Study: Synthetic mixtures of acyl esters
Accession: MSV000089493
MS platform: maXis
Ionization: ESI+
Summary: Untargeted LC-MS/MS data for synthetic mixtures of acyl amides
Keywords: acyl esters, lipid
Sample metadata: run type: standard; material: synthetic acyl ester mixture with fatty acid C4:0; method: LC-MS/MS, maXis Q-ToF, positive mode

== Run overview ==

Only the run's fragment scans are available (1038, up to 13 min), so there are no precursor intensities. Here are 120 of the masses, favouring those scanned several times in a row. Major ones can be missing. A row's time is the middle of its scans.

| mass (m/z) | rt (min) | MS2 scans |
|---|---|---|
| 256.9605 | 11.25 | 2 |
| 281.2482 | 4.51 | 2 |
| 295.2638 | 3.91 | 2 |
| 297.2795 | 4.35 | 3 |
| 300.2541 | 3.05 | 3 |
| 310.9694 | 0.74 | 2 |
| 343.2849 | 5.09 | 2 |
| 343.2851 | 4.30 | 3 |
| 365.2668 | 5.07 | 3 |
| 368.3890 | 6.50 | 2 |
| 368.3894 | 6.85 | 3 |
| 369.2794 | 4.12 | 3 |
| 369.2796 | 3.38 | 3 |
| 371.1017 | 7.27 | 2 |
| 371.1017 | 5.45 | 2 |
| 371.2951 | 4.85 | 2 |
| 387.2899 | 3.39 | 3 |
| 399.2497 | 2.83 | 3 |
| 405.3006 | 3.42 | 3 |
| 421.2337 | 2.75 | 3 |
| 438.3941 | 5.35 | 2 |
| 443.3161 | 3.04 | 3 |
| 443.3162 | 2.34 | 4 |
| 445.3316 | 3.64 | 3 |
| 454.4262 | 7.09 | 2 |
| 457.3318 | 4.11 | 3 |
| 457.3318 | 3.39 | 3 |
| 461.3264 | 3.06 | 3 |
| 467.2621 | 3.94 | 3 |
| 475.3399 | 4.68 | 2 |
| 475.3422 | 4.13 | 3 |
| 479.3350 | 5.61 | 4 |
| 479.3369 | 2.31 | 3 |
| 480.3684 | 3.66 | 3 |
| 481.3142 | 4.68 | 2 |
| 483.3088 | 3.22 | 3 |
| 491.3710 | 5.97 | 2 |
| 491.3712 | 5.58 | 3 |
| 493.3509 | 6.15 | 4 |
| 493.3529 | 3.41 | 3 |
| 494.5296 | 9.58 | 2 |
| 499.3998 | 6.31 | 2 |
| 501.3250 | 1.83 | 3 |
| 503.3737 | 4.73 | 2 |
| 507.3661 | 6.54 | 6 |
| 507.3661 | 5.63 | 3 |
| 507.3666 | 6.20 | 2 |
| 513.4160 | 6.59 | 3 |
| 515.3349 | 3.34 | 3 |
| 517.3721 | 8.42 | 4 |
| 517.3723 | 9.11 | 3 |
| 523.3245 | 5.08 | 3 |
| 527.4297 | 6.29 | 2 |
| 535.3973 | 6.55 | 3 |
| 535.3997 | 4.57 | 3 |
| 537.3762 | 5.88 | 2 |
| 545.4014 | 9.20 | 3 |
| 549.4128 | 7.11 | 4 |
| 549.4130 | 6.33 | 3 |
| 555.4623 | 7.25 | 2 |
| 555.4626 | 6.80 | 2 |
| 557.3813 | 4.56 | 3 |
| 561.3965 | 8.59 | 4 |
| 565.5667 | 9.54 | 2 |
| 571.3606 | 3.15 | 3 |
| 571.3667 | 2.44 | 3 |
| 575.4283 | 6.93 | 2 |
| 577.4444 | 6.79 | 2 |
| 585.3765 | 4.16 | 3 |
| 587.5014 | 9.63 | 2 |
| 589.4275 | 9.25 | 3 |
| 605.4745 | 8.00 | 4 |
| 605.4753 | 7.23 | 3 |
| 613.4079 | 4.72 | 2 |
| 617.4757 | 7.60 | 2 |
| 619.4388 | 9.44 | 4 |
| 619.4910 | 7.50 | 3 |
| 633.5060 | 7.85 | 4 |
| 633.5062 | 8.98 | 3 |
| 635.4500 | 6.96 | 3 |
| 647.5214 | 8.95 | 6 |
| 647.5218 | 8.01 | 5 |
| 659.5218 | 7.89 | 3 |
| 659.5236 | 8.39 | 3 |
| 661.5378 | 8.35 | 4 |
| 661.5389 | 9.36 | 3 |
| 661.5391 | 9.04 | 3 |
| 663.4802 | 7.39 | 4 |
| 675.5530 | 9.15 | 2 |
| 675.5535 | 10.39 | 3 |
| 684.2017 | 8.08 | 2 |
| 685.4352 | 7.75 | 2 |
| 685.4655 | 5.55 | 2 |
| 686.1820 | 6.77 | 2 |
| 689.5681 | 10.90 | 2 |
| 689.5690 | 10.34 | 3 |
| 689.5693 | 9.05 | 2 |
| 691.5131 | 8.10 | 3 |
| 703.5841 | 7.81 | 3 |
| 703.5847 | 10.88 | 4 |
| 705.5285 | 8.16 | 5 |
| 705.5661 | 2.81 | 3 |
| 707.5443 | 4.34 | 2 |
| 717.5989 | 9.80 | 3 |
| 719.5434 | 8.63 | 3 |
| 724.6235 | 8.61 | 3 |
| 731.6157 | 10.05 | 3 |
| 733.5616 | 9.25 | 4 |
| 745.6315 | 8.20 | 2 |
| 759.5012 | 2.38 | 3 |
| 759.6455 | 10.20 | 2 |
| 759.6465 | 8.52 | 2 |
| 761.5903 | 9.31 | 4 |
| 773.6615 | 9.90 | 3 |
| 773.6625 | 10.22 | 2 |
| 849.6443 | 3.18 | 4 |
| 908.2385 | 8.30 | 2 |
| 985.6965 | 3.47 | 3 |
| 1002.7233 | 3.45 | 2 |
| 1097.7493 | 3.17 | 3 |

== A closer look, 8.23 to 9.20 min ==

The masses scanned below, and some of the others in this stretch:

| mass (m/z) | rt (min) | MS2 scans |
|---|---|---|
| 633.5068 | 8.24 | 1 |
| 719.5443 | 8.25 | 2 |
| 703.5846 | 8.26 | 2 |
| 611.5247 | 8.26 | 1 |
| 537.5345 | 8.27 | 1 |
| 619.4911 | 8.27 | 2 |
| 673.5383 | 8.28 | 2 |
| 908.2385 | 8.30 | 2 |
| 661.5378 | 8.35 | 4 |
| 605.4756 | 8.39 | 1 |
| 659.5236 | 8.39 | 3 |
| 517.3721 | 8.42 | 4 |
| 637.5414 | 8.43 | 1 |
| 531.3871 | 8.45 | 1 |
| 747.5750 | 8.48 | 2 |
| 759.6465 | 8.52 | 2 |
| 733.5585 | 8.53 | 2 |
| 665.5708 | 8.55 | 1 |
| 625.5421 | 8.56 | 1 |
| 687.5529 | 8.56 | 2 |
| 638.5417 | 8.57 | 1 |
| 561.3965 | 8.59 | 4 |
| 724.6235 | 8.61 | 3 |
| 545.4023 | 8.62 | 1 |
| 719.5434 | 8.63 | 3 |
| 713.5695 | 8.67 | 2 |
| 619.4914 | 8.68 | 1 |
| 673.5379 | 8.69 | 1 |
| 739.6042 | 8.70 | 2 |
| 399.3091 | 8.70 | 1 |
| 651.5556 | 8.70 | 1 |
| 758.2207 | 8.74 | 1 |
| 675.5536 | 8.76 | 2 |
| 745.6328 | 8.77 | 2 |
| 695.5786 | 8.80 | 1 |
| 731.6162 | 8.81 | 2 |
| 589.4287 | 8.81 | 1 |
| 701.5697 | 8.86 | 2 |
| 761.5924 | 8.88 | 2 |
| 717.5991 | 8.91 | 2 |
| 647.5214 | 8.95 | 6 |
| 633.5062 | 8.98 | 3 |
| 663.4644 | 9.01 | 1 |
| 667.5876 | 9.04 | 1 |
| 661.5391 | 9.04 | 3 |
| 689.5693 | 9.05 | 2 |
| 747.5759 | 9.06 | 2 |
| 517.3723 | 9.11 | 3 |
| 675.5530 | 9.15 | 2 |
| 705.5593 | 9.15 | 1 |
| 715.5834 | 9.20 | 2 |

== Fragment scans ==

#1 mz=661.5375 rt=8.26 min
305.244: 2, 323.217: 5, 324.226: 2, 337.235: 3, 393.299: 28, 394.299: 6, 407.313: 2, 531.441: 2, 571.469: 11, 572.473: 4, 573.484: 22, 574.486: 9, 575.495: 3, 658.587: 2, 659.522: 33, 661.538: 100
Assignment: Ion formula probably C39H74NaO6+. A better scan would help confirm this.
Peak formulas, by exact mass: m/z 305.244 C18H34NaO2+; m/z 323.217 C17H32NaO4+; m/z 393.299 C24H41O4+; m/z 661.538 precursor

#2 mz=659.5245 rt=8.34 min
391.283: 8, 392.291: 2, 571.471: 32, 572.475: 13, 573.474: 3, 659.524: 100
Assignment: Ion formula probably C39H72NaO6+. A better scan would help confirm this.

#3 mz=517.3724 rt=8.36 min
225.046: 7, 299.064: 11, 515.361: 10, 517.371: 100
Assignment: Likely siloxane background ion. A better scan would help confirm this.

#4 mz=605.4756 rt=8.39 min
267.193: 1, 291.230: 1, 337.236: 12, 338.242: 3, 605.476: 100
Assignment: Ion formula probably C35H66NaO6+.
Peak formulas, by exact mass: m/z 267.193 C14H28NaO3+; m/z 605.476 precursor

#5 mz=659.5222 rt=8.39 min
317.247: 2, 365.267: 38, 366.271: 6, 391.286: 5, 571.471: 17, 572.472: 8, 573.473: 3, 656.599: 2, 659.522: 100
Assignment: Ion formula probably C39H72NaO6+. A better scan would help confirm this.
Peak formulas, by exact mass: m/z 317.247 C21H33O2+; m/z 659.522 precursor

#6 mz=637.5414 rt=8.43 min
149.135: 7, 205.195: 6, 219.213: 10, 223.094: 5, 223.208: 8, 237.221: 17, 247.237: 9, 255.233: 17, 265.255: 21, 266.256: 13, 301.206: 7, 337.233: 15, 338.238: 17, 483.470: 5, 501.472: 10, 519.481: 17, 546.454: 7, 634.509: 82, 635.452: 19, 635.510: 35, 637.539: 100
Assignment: Ion formula probably C39H73O6+. This ion alone may not settle the call. Some main peaks are unassigned, so the spectrum may be mixed.

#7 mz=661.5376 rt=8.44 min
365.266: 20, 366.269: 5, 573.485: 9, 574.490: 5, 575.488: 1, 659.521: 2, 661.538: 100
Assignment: Ion formula probably C39H74NaO6+.

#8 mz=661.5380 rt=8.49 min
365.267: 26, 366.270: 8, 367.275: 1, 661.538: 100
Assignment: Ion formula probably C39H74NaO6+.

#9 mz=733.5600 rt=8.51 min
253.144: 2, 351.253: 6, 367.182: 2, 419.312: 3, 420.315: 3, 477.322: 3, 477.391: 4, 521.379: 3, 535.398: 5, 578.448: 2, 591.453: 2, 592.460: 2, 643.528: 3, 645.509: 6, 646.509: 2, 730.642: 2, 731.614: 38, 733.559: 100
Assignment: Ion formula probably C42H78NaO8+. This ion alone may not settle the call.

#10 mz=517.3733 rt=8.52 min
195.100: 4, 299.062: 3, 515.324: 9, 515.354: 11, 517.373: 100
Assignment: Likely siloxane background ion. A better scan would help confirm this.

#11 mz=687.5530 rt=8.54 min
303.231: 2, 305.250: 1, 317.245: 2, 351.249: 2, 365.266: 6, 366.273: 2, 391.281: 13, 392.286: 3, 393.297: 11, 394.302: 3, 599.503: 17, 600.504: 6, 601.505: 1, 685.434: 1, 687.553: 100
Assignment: Ion formula probably C41H76NaO6+.
Peak formulas, by exact mass: m/z 303.231 C20H31O2+; m/z 351.249 C19H36NaO4+; m/z 365.266 C20H38NaO4+; m/z 391.281 C22H40NaO4+; m/z 687.553 precursor

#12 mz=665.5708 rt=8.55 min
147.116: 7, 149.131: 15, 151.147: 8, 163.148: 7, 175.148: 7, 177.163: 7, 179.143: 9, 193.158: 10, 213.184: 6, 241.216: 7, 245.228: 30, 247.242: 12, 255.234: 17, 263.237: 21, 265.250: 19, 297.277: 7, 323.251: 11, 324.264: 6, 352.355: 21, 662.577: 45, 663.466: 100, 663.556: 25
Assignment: Ion formula probably C41H77O6+. Some main peaks are unassigned, so the spectrum may be mixed.

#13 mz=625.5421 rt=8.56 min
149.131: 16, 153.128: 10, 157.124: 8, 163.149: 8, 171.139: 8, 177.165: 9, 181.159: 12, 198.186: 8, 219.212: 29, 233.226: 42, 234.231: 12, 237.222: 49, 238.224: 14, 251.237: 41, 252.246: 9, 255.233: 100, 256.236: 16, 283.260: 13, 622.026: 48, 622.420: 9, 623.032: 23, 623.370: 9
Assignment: Small ions: 163.149 C12H19+, 153.128 C10H17O+.

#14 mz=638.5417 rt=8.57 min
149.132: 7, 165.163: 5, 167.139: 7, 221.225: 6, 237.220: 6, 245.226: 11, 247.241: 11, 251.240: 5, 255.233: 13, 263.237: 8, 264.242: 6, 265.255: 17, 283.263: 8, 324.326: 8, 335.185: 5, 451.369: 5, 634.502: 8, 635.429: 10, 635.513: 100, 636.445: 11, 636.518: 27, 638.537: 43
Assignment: Small ions: 165.163 C12H21+, 149.132 C11H17+.

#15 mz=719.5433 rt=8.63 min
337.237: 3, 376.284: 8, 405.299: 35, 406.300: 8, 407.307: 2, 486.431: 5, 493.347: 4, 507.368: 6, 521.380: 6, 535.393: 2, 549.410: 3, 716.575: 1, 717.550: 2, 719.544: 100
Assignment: No confident match or formula.

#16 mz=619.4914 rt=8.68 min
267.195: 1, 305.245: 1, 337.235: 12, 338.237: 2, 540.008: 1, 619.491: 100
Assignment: Ion formula probably C36H68NaO6+.
Peak formulas, by exact mass: m/z 267.195 C16H27O3+; m/z 305.245 C18H34NaO2+; m/z 619.491 precursor

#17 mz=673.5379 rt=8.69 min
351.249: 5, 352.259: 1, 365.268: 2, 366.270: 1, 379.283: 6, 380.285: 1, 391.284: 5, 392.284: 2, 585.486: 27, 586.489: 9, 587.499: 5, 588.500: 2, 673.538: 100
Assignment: Ion formula probably C40H74NaO6+.
Peak formulas, by exact mass: m/z 351.249 C19H36NaO4+; m/z 365.268 C22H37O4+; m/z 379.283 C23H39O4+; m/z 391.284 C24H39O4+; m/z 587.499 C36H68NaO4+ (loss of C4H6O2); m/z 673.538 precursor

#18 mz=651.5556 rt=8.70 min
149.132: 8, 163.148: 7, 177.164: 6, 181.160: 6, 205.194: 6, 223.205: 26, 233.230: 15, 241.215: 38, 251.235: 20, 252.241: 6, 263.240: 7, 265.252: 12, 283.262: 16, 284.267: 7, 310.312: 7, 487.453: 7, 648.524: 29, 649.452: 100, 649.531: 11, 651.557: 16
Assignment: Small ions: 163.148 C12H19+, 149.132 C11H17+.

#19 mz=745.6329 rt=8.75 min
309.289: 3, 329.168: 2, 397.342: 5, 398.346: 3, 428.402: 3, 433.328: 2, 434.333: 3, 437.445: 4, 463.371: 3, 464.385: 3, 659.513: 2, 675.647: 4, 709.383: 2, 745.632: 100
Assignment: Ion formula probably C45H86NaO6+. A better scan would help confirm this.

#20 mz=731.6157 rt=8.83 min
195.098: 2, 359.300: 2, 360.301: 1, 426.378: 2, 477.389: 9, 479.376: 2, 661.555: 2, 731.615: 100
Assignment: Ion formula probably C44H84NaO6+. Likely class: Glycerolipids.
Peak formulas, by exact mass: m/z 195.098 C9H16NaO3+; m/z 360.301 C24H40O2+•; m/z 477.389 C28H54NaO4+; m/z 731.615 precursor

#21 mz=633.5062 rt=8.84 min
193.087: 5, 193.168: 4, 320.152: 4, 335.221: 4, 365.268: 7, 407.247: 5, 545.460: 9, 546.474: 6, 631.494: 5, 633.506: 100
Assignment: Ion formula probably C37H70NaO6+. A better scan would help confirm this.

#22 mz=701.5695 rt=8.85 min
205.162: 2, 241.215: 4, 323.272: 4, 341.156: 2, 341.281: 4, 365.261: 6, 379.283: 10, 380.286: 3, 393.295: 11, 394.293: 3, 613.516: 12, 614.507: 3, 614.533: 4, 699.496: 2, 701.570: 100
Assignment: Ion formula probably C44H77O6+. A better scan would help confirm this.

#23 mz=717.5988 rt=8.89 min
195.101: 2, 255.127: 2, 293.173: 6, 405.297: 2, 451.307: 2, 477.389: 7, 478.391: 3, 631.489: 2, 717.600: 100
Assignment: Ion formula probably C43H82NaO6+. A better scan would help confirm this.
Peak formulas, by exact mass: m/z 195.101 C11H15O3+; m/z 293.173 C17H25O4+; m/z 405.297 C23H42NaO4+; m/z 477.389 C28H54NaO4+; m/z 631.489 C37H68NaO6+ (loss of C6H14); m/z 717.600 precursor

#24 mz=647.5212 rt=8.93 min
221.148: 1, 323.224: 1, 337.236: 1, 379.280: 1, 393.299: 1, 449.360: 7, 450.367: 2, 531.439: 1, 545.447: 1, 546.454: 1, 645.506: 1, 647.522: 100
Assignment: Ion formula probably C38H72NaO6+.
Peak formulas, by exact mass: m/z 379.280 C21H40NaO4+; m/z 393.299 C24H41O4+; m/z 531.439 C32H60NaO4+ (loss of C6H12O2); m/z 647.522 precursor

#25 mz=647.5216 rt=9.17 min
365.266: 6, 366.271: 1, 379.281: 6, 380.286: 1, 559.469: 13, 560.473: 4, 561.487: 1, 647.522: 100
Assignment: Ion formula probably C38H72NaO6+.
Peak formulas, by exact mass: m/z 379.281 C21H40NaO4+; m/z 561.487 C36H65O4+; m/z 647.522 precursor

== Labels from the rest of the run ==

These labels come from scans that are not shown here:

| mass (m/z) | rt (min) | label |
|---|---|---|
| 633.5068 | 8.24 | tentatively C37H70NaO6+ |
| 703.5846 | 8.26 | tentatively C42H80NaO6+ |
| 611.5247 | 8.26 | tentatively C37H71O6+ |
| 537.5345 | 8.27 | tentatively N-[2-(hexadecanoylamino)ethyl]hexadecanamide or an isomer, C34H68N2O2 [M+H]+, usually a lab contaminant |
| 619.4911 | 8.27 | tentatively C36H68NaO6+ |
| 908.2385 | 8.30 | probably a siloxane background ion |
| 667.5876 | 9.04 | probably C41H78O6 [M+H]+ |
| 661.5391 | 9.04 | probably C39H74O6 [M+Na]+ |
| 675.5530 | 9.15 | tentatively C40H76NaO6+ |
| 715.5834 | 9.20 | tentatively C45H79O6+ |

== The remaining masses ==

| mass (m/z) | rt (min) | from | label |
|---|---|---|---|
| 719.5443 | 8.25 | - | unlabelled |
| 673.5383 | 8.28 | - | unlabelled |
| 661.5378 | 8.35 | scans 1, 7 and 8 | tentatively C39H74NaO6+ |
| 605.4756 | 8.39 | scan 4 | tentatively C35H66NaO6+ |
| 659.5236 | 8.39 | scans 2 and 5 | tentatively C39H72NaO6+ |
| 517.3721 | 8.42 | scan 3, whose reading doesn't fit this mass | unlabelled |
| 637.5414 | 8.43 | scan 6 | tentatively C39H73O6+ (the spectrum may be mixed) |
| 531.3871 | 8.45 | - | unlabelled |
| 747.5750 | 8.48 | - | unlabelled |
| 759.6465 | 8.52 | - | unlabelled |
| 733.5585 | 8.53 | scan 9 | tentatively C42H78NaO8+ |
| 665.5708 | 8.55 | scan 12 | tentatively C41H77O6+ (the spectrum may be mixed) |
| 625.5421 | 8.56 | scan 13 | unlabelled |
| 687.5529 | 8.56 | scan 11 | tentatively C41H76NaO6+ |
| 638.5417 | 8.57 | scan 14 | unlabelled |
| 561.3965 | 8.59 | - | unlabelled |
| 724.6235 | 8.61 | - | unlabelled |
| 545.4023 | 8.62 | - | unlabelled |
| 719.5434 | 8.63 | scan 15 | unlabelled |
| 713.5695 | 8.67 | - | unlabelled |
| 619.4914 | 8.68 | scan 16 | tentatively C36H68NaO6+ |
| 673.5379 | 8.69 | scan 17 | tentatively C40H74NaO6+ |
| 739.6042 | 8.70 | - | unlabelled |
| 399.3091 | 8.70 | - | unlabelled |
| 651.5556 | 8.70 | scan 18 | unlabelled |
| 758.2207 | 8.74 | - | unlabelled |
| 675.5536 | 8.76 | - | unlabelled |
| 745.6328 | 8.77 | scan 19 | tentatively C45H86NaO6+ |
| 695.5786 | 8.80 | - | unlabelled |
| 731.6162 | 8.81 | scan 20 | tentatively C44H84NaO6+ |
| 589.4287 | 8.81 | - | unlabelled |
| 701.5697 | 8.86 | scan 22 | tentatively C44H77O6+ |
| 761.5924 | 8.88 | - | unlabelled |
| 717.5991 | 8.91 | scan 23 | tentatively C43H82NaO6+ |
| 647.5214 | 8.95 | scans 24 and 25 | tentatively C38H72NaO6+ |
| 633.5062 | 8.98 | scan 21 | tentatively C37H70NaO6+ |
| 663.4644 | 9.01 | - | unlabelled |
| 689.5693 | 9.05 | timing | probably [M+Na]+ of the molecule that gives 667.5876 (C41H78O6) |
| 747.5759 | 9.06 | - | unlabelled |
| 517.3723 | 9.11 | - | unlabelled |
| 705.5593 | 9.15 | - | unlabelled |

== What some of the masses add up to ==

- At 9.04 min, 2 masses probably come from one molecule, C41H78O6: 667.5876 [M+H]+ and 689.5693 [M+Na]+.